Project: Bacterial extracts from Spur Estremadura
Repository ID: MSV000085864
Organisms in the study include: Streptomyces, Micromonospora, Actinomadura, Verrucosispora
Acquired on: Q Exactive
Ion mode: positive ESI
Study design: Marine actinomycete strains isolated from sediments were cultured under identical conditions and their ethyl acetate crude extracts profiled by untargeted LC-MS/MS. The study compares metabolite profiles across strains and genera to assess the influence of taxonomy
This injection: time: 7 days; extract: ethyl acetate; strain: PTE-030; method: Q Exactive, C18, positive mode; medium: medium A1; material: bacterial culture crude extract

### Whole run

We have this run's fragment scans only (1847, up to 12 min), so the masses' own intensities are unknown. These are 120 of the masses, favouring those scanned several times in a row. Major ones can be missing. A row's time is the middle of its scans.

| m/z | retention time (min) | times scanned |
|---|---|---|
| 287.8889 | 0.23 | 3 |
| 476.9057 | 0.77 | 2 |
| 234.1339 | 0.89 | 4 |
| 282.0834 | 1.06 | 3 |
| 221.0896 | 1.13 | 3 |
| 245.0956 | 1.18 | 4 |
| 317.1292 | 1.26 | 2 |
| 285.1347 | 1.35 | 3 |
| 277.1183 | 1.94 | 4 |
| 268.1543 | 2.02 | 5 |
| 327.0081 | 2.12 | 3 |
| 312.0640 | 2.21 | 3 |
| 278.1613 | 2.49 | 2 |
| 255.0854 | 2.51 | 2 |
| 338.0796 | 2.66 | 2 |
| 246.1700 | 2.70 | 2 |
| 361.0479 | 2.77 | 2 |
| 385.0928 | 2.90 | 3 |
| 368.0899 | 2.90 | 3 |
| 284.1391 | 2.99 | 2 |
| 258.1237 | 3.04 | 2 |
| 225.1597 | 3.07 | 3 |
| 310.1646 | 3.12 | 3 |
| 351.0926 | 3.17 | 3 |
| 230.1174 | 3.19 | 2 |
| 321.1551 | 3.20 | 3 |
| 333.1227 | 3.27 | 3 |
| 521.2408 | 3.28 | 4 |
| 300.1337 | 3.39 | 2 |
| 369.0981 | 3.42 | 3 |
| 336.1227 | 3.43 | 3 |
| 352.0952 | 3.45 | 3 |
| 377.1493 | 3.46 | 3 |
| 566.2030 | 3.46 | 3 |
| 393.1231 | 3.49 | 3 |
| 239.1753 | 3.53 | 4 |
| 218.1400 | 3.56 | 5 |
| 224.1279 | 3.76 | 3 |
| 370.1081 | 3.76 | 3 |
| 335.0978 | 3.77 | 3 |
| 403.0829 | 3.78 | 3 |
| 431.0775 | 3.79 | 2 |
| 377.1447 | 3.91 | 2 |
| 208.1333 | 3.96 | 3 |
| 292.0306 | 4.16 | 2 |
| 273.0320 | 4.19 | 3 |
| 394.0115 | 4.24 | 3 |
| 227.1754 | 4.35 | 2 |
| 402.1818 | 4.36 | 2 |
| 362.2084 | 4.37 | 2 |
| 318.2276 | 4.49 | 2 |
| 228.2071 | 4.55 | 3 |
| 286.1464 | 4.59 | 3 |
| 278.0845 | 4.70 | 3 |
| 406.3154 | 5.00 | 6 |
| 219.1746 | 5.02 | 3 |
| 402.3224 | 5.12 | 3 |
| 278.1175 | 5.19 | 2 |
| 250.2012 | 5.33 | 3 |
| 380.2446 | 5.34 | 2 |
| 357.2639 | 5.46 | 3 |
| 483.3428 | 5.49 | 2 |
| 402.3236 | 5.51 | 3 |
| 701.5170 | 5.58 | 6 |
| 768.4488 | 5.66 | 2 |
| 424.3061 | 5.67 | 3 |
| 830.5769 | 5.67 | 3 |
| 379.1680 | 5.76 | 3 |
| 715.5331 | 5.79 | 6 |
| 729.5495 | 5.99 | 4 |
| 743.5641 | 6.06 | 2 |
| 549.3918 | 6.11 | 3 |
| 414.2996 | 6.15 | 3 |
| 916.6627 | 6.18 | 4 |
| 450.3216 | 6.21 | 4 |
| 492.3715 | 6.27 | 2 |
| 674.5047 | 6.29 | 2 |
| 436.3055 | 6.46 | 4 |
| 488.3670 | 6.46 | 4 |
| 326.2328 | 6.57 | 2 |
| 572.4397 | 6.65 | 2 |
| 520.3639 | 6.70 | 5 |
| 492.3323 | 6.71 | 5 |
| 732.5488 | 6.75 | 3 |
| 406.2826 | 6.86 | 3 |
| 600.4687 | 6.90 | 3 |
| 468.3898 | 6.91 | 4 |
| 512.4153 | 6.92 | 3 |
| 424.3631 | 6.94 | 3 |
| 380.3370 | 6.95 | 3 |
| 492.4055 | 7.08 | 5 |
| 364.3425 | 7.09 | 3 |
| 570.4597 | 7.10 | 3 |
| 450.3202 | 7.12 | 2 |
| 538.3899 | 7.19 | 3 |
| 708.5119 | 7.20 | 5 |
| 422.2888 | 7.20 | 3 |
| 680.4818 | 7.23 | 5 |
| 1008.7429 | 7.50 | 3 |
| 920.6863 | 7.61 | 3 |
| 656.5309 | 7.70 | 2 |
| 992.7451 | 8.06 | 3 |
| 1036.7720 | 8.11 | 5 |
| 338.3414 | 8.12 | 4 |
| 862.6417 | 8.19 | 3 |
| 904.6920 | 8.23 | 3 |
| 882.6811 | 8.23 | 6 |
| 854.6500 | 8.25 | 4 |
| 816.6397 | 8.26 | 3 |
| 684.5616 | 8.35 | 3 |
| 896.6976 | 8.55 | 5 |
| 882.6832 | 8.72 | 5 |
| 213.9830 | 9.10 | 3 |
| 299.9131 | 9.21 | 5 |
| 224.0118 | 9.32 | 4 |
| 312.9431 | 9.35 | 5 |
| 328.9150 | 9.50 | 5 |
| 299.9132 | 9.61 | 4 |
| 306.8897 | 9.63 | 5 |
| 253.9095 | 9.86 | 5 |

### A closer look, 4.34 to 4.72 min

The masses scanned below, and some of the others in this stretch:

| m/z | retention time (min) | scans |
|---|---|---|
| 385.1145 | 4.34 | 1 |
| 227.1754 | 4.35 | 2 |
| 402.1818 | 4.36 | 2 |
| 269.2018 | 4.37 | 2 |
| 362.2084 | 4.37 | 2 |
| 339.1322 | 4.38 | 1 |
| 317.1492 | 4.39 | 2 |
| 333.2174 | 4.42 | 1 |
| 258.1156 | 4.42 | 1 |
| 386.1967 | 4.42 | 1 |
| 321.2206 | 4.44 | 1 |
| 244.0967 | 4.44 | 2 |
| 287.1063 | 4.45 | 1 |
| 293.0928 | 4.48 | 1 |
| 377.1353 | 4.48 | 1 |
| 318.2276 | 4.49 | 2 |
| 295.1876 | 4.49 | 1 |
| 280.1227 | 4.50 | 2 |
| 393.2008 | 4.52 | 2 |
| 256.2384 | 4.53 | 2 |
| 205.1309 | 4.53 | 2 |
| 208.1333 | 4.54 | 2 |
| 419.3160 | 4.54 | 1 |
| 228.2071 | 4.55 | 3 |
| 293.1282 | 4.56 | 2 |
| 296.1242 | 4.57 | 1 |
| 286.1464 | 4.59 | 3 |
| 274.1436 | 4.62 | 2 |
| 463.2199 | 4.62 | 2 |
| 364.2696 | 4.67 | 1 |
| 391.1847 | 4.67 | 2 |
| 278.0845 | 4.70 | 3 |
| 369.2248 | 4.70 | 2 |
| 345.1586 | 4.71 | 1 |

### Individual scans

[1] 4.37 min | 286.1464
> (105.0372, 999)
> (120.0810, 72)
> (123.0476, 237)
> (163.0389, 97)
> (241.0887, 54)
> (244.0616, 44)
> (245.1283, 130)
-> Best ion formula, uncertain: C14H24NO3S+.
Peak assignments:
  105.0372 = C4H9OS+ (loss of C10H15NO2)
  120.0810 = C8H10N+ (loss of C6H14O3S)
  123.0476 = C4H11O2S+ (loss of C10H13NO)
  241.0887 = C12H17O3S+ (loss of C2H7N)

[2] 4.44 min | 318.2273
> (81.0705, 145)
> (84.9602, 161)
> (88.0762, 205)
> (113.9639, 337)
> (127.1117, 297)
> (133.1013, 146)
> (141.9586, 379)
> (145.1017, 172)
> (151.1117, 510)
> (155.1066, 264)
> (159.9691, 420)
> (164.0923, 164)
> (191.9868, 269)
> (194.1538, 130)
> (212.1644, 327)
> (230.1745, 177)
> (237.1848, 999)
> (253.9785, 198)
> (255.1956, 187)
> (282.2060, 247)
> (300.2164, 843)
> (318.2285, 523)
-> Best ion formula, uncertain: C16H32NO5+.
Peak assignments:
  81.0705 = C6H9+
  88.0762 = C4H10NO+
  127.1117 = C8H15O+ (loss of C8H17NO4)
  133.1013 = C10H13+
  145.1017 = C11H13+
  151.1117 = C10H15O+
  155.1066 = C9H15O2+ (loss of C7H17NO3)
  164.0923 = C6H14NO4+ (loss of C10H18O)
  212.1644 = C12H22NO2+ (loss of C4H10O3)
  230.1745 = C12H24NO3+ (loss of C4H8O2)
  237.1848 = C15H25O2+
  255.1956 = C15H27O3+ (loss of CH5NO2)
  282.2060 = C16H28NO3+ (loss of 2 H2O)
  300.2164 = C16H30NO4+ (loss of H2O)
  318.2285 = C16H32NO5+ precursor

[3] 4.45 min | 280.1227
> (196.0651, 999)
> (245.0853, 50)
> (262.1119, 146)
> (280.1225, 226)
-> Likely formula C12H17N5OS ([M+H]+, ion C12H18N5OS+).
Peak assignments:
  196.0651 = C7H10N5S+ (loss of C5H8O)
  245.0853 = C12H13N4S+ (loss of H2O + NH3)
  262.1119 = C12H16N5S+ (loss of H2O)
  280.1225 = C12H18N5OS+ precursor
Candidates for C12H17N5OS [M+H]+, with the chance of each:
  CSc1nc(NCC=C(C)CO)c2c(ncn2C)n1 19%
  CSc1nc(NCC=C(C)CO)c2ncn(C)c2n1 (in silico) 6%
  CSc1nc(N(C)CC=C(C)CO)c2[nH]cnc2n1 (in silico) 4%
  something else 71%

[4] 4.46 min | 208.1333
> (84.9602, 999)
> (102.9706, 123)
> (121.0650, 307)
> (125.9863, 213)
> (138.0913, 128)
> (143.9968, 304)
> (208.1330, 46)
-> The ion is C12H18NO2+. Some main peaks are unassigned, so the spectrum may be mixed.

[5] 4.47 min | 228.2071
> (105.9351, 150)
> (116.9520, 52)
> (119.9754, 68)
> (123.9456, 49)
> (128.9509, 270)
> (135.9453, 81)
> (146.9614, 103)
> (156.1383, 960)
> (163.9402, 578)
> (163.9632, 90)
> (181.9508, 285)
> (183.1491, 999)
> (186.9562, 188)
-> Reads as inorganic or metal-containing ion. A better scan would help confirm this.

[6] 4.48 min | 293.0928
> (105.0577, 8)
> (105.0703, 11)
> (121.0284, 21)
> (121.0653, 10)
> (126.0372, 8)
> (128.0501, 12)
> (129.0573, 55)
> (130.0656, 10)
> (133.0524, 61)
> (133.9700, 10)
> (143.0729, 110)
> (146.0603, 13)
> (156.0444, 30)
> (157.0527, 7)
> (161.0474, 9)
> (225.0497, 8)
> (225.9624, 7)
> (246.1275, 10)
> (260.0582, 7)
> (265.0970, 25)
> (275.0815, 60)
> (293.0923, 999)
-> Likely formula C17H12N2O3 ([M+H]+, ion C17H13N2O3+).
Peak assignments:
  121.0284 = C7H5O2+ (loss of C10H8N2O)
  128.0501 = C9H6N+ (loss of C8H7NO3)
  129.0573 = C9H7N+•
  130.0656 = C9H8N+ (loss of C8H5NO3)
  133.0524 = C8H7NO+•
  143.0729 = C10H9N+•
  146.0603 = C9H8NO+ (loss of C8H5NO2)
  156.0444 = C10H6NO+ (loss of C7H7NO2)
  265.0970 = C16H13N2O2+ (loss of CO)
  275.0815 = C17H11N2O2+ (loss of H2O)
  293.0923 = C17H13N2O3+ precursor
Candidates for C17H12N2O3 [M+H]+, with the chance of each:
  O=C(O)c1ccc(NC(=O)c2ccnc3ccccc23)cc1 (in silico) 20%
  N-(1,3-benzodioxol-5-yl)quinoline-4-carboxamide, O=C(Nc1ccc2c(c1)OCO2)c1ccnc2ccccc12 8%
  something else 72%

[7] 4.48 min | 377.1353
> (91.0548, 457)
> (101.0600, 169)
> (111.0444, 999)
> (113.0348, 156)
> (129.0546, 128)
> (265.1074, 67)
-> Small ions: 129.0546 C6H9O3+, 113.0348 C4H5N2O2+, 111.0444 C6H7O2+, 101.0600 C5H9O2+, 91.0548 C7H7+. Possible markers: 91.0548 (benzyl or tropylium). Tentative formulas, best first: C19H17N6O3+, score 0.21; C18H21N2O7+, score 0.14. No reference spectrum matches.

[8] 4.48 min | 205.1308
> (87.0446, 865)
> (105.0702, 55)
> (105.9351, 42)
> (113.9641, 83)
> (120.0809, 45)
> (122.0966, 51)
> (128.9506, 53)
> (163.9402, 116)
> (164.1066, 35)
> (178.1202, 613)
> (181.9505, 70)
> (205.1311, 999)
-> Reads as inorganic or metal-containing ion. A better scan would help confirm this.

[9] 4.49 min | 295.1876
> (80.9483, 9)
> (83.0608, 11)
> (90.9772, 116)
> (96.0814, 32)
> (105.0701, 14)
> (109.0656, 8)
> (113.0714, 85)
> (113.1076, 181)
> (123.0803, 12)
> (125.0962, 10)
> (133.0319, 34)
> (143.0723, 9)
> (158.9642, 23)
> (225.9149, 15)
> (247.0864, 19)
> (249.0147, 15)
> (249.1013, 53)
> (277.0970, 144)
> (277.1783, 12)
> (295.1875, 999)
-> The ion is C15H28NaO4+. Another ion of the same compound would help confirm this.

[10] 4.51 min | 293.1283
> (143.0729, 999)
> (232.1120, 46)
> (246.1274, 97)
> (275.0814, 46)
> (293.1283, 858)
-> Likely formula C18H16N2O2 ([M+H]+, ion C18H17N2O2+). Class: Quinolines and derivatives.
Peak assignments:
  143.0729 = C10H9N+•
  232.1120 = C17H14N+ (loss of CH3NO2)
  293.1283 = C18H17N2O2+ precursor
Candidates for C18H16N2O2 [M+H]+, with the chance of each:
  2-(3-nitro-2-phenylpropyl)quinoline, O=[N+]([O-])CC(Cc1ccc2ccccc2n1)c1ccccc1 7%
  O=[N+]([O-])CC(Cc1ccnc2ccccc12)c1ccccc1 (in silico) 3%
  something else 90%

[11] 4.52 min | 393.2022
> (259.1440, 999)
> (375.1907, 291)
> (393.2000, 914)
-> Likely formula C20H28N2O6 ([M+H]+, ion C20H29N2O6+). Class: Diazanaphthalenes.
Peak assignments:
  259.1440 = C15H19N2O2+ (loss of C5H10O4)
  375.1907 = C20H27N2O5+ (loss of H2O)
  393.2000 = C20H29N2O6+ precursor
Candidates for C20H28N2O6 [M+H]+, with the chance of each:
  Hunanamycin A, Cc1cc2c3c(c1C)C(C)(C)CCn3c(=O)c(=O)n2CC(O)C(O)C(O)CO 49%
  Cc1cc2nc(OCC(O)C(O)C(O)CO)c(=O)n3c2c(c1C)C(C)(C)CC3 17%
  something else 34%

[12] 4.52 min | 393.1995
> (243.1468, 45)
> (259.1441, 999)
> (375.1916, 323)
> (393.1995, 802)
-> Formula: undetermined. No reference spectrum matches.

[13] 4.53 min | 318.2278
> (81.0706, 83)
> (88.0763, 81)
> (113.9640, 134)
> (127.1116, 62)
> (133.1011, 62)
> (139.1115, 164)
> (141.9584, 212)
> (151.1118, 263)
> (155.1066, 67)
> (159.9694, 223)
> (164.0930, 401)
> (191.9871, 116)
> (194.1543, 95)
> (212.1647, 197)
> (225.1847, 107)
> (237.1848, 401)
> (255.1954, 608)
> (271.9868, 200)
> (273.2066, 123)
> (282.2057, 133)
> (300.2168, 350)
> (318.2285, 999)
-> Best ion formula, uncertain: C16H32NO5+.
Peak assignments:
  81.0706 = C6H9+
  88.0763 = C4H10NO+
  127.1116 = C8H15O+ (loss of C8H17NO4)
  133.1011 = C10H13+
  139.1115 = C9H15O+ (loss of C7H17NO4)
  151.1118 = C10H15O+
  155.1066 = C9H15O2+ (loss of C7H17NO3)
  212.1647 = C12H22NO2+ (loss of C4H10O3)
  225.1847 = C14H25O2+ (loss of C2H7NO3)
  237.1848 = C15H25O2+
  255.1954 = C15H27O3+ (loss of CH5NO2)
  273.2066 = C15H29O4+ (loss of CH3NO)
  282.2057 = C16H28NO3+ (loss of 2 H2O)
  300.2168 = C16H30NO4+ (loss of H2O)
  318.2285 = C16H32NO5+ precursor

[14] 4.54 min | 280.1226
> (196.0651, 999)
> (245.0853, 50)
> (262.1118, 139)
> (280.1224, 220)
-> Likely formula C12H17N5OS ([M+H]+, ion C12H18N5OS+).
Peak assignments:
  196.0651 = C7H10N5S+ (loss of C5H8O)
  245.0853 = C12H13N4S+ (loss of H2O + NH3)
  262.1118 = C12H16N5S+ (loss of H2O)
  280.1224 = C12H18N5OS+ precursor
Candidates for C12H17N5OS [M+H]+, with the chance of each:
  CSc1nc(NCC=C(C)CO)c2c(ncn2C)n1 19%
  CSc1nc(NCC=C(C)CO)c2ncn(C)c2n1 (in silico) 6%
  CSc1nc(N(C)CC=C(C)CO)c2[nH]cnc2n1 (in silico) 4%
  something else 71%

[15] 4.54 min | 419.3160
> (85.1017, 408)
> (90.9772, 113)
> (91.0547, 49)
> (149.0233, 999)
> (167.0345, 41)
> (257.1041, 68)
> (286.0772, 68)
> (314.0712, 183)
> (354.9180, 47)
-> The ion is C26H43O4+. A better scan would help confirm this.
Peak assignments:
  85.1017 = C6H13+
  91.0547 = C7H7+
  149.0233 = C8H5O3+
  167.0345 = C8H7O4+

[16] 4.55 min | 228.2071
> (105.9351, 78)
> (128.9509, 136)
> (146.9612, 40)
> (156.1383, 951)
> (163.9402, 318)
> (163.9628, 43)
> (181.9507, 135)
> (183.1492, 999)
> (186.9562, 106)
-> Reads as inorganic or metal-containing ion. A better scan would help confirm this.

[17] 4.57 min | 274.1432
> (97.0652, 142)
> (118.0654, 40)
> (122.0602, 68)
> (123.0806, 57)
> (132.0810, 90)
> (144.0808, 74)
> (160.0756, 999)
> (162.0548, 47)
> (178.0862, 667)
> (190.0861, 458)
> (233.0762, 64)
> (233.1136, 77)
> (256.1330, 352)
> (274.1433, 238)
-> Likely formula C16H19NO3 ([M+H]+, ion C16H20NO3+).
Peak assignments:
  97.0652 = C6H9O+ (loss of C10H11NO2)
  118.0654 = C8H8N+ (loss of C8H12O3)
  122.0602 = C7H8NO+ (loss of C9H12O2)
  123.0806 = C8H11O+ (loss of C8H9NO2)
  132.0810 = C9H10N+ (loss of C7H10O3)
  144.0808 = C10H10N+ (loss of C6H10O3)
  160.0756 = C10H10NO+ (loss of C6H10O2)
  162.0548 = C9H8NO2+ (loss of C7H12O)
  178.0862 = C10H12NO2+ (loss of C6H8O)
  190.0861 = C11H12NO2+ (loss of C5H8O)
  256.1330 = C16H18NO2+ (loss of H2O)
  274.1433 = C16H20NO3+ precursor

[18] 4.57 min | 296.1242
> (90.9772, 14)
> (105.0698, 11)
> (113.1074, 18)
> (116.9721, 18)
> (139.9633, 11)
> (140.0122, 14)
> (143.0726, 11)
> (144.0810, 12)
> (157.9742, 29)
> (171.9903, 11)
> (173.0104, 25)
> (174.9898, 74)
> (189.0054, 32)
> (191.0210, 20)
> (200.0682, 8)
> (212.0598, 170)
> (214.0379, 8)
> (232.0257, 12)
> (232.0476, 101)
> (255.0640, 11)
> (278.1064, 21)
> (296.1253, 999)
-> The ion is C16H19NNaO3+. Another ion of the same compound would help confirm this.

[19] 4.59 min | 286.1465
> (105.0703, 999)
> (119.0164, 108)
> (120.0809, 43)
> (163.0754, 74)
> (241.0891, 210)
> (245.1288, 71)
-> Precursor loses C2H7N to 241.0891. Tentative formulas, best first: C14H24NO3S+, score 0.83. Top candidate: [M+H]+ of C14H23NO3S. If C14H24NO3S+: assigned ions: 241.0891 C12H17O3S+, 163.0754 C10H11O2+, 120.0809 C8H10N+, 119.0164 C4H7O2S+, 105.0703 C8H9+. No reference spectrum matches.

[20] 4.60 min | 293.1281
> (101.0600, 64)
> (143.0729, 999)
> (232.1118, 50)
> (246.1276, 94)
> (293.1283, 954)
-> Likely formula C18H16N2O2 ([M+H]+, ion C18H17N2O2+). Class: Quinolines and derivatives.
Peak assignments:
  101.0600 = C5H9O2+ (loss of C13H8N2)
  143.0729 = C10H9N+•
  232.1118 = C17H14N+ (loss of CH3NO2)
  293.1283 = C18H17N2O2+ precursor
Candidates for C18H16N2O2 [M+H]+, with the chance of each:
  2-(3-nitro-2-phenylpropyl)quinoline, O=[N+]([O-])CC(Cc1ccc2ccccc2n1)c1ccccc1 7%
  O=[N+]([O-])CC(Cc1ccnc2ccccc12)c1ccccc1 (in silico) 3%
  something else 90%

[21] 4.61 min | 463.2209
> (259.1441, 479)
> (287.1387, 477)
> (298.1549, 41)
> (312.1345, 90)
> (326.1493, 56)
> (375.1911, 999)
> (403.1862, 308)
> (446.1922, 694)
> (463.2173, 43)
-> The ion is C22H31N4O7+.
Peak assignments:
  259.1441 = C15H19N2O2+
  287.1387 = C16H19N2O3+ (loss of C6H12N2O4)
  298.1549 = C17H20N3O2+ (loss of C5H11NO5)
  312.1345 = C17H18N3O3+ (loss of C5H13NO4)
  326.1493 = C18H20N3O3+ (loss of C4H11NO4)
  375.1911 = C20H27N2O5+ (loss of C2H4N2O2)
  403.1862 = C21H27N2O6+ (loss of CH4N2O)
  446.1922 = C22H28N3O7+ (loss of NH3)
  463.2173 = C22H31N4O7+ precursor

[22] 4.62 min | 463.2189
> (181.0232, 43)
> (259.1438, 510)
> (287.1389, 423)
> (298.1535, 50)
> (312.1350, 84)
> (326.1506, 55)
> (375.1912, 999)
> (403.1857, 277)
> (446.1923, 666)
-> The ion is C22H31N4O7+.
Peak assignments:
  259.1438 = C15H19N2O2+
  287.1389 = C16H19N2O3+ (loss of C6H12N2O4)
  298.1535 = C17H20N3O2+ (loss of C5H11NO5)
  312.1350 = C17H18N3O3+ (loss of C5H13NO4)
  326.1506 = C18H20N3O3+ (loss of C4H11NO4)
  375.1912 = C20H27N2O5+ (loss of C2H4N2O2)
  403.1857 = C21H27N2O6+ (loss of CH4N2O)
  446.1923 = C22H28N3O7+ (loss of NH3)

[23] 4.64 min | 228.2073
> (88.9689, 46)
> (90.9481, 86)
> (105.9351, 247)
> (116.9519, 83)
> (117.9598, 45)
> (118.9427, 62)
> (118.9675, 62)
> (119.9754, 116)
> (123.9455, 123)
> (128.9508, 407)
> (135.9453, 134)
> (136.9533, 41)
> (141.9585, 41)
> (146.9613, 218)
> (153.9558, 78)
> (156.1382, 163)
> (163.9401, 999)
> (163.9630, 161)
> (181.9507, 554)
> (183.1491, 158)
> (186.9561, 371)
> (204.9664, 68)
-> Reads as inorganic or metal-containing ion. A better scan would help confirm this.

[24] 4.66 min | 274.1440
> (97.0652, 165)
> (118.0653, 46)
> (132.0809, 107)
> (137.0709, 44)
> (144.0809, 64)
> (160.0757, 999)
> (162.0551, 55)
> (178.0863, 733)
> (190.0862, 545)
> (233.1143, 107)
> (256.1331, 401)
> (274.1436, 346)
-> Likely formula C16H19NO3 ([M+H]+, ion C16H20NO3+).
Peak assignments:
  97.0652 = C6H9O+ (loss of C10H11NO2)
  118.0653 = C8H8N+ (loss of C8H12O3)
  132.0809 = C9H10N+ (loss of C7H10O3)
  144.0809 = C10H10N+ (loss of C6H10O3)
  160.0757 = C10H10NO+ (loss of C6H10O2)
  162.0551 = C9H8NO2+ (loss of C7H12O)
  178.0863 = C10H12NO2+ (loss of C6H8O)
  190.0862 = C11H12NO2+ (loss of C5H8O)
  256.1331 = C16H18NO2+ (loss of H2O)
  274.1436 = C16H20NO3+ precursor

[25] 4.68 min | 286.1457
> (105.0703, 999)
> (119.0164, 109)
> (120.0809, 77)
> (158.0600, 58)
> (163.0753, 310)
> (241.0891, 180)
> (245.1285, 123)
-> Small ions: 120.0809 C8H10N+, 105.0703 C8H9+. Tentative formulas, best first: C14H24NO3S+, score 0.40. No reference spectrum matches.

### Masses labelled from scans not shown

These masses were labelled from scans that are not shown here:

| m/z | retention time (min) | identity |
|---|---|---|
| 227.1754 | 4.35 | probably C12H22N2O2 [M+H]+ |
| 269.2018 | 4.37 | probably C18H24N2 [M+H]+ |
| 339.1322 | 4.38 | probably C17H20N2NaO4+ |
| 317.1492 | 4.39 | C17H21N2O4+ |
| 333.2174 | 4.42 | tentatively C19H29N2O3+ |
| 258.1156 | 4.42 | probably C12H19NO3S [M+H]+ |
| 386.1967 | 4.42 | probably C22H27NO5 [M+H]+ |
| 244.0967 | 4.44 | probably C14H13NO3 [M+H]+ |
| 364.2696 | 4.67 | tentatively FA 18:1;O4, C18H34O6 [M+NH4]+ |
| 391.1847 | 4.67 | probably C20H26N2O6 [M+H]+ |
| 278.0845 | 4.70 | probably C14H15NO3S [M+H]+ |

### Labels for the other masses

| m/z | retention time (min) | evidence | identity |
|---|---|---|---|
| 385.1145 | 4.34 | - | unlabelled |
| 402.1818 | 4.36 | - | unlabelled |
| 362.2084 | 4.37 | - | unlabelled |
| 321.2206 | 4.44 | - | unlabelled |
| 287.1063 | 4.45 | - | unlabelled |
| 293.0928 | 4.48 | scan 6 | probably C17H12N2O3 [M+H]+ |
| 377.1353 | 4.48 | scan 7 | unlabelled |
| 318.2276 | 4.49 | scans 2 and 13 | tentatively C16H32NO5+ |
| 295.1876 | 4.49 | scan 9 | probably C15H28NaO4+ |
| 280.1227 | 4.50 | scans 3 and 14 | probably C12H17N5OS [M+H]+ |
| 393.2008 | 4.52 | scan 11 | probably C20H28N2O6 [M+H]+ |
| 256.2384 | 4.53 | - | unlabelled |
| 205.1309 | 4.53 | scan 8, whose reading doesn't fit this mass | unlabelled |
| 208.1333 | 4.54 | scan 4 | probably C12H18NO2+ (the spectrum may be mixed) |
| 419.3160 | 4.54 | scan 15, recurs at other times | probably C26H43O4+ (perhaps background, or a peak's tail) |
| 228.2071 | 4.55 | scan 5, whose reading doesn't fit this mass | unlabelled |
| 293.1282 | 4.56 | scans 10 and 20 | probably C18H16N2O2 [M+H]+ |
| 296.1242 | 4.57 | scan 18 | probably C16H19NNaO3+ |
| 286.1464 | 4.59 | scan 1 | tentatively C14H24NO3S+ |
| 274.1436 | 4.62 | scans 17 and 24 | probably C16H19NO3 [M+H]+ |
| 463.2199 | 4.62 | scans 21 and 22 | C22H31N4O7+ |
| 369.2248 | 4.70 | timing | probably [M+Na]+ of the molecule that gives 364.2696 (tentatively FA 18:1;O4) |
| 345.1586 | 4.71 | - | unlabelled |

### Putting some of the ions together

- At 4.67 min, 2 masses probably come from one molecule, tentatively FA 18:1;O4 (C18H34O6): 364.2696 [M+NH4]+ and 369.2248 [M+Na]+.